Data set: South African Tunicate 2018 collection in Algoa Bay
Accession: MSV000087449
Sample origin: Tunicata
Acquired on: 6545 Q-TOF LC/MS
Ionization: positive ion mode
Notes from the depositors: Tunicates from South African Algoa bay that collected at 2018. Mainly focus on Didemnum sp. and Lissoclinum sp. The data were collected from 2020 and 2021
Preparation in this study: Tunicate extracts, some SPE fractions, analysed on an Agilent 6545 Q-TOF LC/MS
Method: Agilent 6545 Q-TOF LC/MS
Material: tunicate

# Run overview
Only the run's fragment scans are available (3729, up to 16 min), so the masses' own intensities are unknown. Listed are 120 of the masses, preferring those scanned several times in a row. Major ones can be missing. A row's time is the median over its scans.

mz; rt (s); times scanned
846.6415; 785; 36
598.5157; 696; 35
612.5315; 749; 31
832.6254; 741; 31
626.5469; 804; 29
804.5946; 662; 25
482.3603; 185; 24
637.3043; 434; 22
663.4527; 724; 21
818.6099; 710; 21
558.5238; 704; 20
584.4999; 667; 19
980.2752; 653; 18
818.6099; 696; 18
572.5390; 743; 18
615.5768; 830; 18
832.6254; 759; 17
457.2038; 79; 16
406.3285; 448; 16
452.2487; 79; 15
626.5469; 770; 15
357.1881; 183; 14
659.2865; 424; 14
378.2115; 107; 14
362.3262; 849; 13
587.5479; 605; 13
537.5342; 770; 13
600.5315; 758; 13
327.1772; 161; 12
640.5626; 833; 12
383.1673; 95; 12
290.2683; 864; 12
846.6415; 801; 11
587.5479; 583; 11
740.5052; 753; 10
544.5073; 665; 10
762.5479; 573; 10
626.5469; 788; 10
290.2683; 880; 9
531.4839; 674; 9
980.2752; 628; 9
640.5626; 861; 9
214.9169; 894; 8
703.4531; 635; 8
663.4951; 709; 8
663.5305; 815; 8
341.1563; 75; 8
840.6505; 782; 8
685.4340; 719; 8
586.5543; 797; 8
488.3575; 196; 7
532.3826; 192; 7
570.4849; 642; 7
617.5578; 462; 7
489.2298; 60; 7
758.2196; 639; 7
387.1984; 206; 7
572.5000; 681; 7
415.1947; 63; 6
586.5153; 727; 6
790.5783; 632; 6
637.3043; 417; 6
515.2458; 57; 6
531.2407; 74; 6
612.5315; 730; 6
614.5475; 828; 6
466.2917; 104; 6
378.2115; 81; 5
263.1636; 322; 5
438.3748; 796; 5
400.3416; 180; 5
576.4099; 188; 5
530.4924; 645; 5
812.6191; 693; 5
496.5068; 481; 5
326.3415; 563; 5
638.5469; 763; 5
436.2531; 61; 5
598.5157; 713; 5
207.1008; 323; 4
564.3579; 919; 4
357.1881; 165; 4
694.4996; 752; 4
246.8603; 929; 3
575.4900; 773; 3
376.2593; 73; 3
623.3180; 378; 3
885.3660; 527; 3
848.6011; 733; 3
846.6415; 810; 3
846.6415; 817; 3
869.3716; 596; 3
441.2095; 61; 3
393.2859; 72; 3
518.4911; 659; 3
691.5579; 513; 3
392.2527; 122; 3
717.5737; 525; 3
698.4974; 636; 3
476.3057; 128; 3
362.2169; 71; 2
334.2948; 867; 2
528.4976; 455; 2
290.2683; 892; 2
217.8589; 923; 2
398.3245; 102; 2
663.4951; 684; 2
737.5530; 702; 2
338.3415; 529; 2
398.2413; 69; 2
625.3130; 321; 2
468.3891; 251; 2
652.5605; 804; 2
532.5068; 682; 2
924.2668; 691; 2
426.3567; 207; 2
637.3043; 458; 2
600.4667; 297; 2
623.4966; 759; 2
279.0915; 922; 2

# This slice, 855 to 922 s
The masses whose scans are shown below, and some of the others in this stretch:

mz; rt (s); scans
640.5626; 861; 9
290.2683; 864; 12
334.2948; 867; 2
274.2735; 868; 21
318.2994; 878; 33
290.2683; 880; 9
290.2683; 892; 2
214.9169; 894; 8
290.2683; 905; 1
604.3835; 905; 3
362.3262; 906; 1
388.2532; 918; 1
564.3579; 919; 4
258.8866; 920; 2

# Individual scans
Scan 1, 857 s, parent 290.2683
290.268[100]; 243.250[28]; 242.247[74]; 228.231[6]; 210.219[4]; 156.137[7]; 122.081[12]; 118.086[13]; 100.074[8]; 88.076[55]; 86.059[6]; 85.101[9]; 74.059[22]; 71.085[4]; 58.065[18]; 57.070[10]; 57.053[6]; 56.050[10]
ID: [M+H]+ of C16H35NO3; a weak lead is N,N-bis(2-hydroxyethyl)dodecan-1-amine oxide, CCCCCCCCCCCC[N+]([O-])(CCO)CCO or something close to it. (p = 0.51). Class: Organonitrogen compounds.
Structure candidates for C16H35NO3 [M+H]+, most likely first: N,N-bis(2-hydroxyethyl)dodecan-1-amine oxide, CCCCCCCCCCCC[N+]([O-])(CCO)CCO: 44% | none of these: 56%

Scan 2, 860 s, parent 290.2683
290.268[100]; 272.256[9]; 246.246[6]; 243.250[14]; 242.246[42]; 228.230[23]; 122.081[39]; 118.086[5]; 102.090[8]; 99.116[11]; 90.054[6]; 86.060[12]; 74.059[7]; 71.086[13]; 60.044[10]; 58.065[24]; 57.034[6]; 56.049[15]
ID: Best ion formula, uncertain: C16H36NO3+. (p = 0.88)

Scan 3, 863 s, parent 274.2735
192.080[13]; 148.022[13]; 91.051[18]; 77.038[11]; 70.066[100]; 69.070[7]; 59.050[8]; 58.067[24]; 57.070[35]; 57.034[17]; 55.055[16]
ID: [M+H]+ of C16H35NO2; a weak lead is Lauryldiethanolamine, CCCCCCCCCCCCN(CCO)CCO or something close to it. (p = 0.61). Class: Fatty Acyls.
Structure candidates, most likely first: Lauryldiethanolamine, CCCCCCCCCCCCN(CCO)CCO as [M+H]+: 22% | Ethyl myristate, CCCCCCCCCCCCCC(=O)OCC as [M+NH4]+: 14% | none of these: 64%

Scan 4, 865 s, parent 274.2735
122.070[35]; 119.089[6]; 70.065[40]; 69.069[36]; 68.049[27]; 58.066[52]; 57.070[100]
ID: [M+H]+ of C16H35NO2; a weak lead is Lauryldiethanolamine, CCCCCCCCCCCCN(CCO)CCO or something close to it. (p = 0.65).
Structure candidates for C16H35NO2 [M+H]+, most likely first: Lauryldiethanolamine, CCCCCCCCCCCCN(CCO)CCO: 28% | 3-[decyl(3-hydroxypropyl)amino]propan-1-ol, CCCCCCCCCCN(CCCO)CCCO: 3% | none of these: 69%

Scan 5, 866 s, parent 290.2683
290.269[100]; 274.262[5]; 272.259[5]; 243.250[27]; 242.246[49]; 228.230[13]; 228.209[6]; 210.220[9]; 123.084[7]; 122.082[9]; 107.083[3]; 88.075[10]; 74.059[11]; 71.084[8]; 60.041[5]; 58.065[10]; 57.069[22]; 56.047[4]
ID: Composition C16H36NO3+; not identified further. A better scan would help confirm this.

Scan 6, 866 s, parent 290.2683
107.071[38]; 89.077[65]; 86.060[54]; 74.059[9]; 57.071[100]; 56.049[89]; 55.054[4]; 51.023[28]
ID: Ion C16H36NO3+, likely [M+H]+ of C16H35NO3; structure open. A better scan would help confirm this. (p = 0.71).
Structure candidates for C16H35NO3 [M+H]+, most likely first: 2-[2-hydroxyethyl(3-nonoxypropyl)amino]ethanol, CCCCCCCCCOCCCN(CCO)CCO: 9% | 2-[decyl-[2-(2-hydroxyethoxy)ethyl]amino]ethanol, CCCCCCCCCCN(CCO)CCOCCO: 3% | 2-[2-decoxyethyl(2-hydroxyethyl)amino]ethanol, CCCCCCCCCCOCCN(CCO)CCO: 3% | none of these: 85%

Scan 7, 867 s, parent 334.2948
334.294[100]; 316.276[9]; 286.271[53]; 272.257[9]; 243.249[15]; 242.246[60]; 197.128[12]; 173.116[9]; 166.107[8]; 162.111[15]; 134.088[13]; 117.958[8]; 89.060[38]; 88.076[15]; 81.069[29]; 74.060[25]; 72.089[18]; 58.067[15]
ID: Best ion formula, uncertain: C18H40NO4+. A better scan would help confirm this.

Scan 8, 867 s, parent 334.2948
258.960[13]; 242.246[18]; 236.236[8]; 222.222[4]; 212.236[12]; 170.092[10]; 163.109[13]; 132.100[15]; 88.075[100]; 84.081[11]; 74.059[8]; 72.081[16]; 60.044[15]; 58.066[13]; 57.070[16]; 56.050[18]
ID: Best ion formula, uncertain: C18H40NO4+. (p = 0.81).
Structure candidates for C18H39NO4 [M+H]+, most likely first: CCCCCCOCC(O)CNC(C)COC(C)COCCC: 11% | none of these: 89%

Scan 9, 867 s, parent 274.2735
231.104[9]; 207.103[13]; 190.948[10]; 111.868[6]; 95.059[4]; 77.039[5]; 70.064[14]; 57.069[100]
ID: Best ion formula, uncertain: C16H36NO2+. (p = 0.82)

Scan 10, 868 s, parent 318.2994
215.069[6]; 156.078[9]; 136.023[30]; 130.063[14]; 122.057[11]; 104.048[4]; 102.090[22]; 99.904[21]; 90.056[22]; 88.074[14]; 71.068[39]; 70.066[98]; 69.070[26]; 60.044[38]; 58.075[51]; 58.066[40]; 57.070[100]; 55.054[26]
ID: Best ion formula, uncertain: C18H40NO3+. (p = 0.81)

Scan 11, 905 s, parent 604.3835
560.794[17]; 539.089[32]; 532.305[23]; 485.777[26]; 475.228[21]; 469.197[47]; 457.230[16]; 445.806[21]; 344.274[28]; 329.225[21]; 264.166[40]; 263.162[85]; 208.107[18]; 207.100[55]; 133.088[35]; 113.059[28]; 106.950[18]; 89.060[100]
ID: Best ion formula, uncertain: C34H54NO8+. A better scan would help confirm this.

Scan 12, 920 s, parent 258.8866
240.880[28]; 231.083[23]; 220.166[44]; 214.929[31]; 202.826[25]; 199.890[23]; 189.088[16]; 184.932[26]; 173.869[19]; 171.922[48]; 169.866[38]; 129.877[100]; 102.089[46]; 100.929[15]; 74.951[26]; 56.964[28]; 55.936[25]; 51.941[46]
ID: Likely inorganic or metal-containing ion. (p = 0.65)

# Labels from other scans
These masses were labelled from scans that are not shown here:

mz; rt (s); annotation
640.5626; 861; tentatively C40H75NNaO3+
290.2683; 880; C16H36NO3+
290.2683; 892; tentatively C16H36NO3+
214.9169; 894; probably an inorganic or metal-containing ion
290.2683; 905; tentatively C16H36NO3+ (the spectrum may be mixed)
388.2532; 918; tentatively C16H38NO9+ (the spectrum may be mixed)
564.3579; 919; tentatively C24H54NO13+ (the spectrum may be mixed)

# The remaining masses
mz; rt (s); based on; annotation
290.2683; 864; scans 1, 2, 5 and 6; tentatively N,N-bis(2-hydroxyethyl)dodecan-1-amine oxide or an isomer, C16H35NO3 [M+H]+, usually a lab contaminant
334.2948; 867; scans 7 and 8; tentatively C18H40NO4+
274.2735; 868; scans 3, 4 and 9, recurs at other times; tentatively Lauryldiethanolamine or an isomer, C16H35NO2 [M+H]+, usually a lab contaminant (perhaps background, or a peak's tail)
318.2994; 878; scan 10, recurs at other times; tentatively C18H40NO3+ (perhaps background, or a peak's tail)
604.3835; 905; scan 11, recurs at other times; tentatively C34H54NO8+ (perhaps background, or a peak's tail)
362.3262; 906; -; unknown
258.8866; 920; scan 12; probably an inorganic or metal-containing ion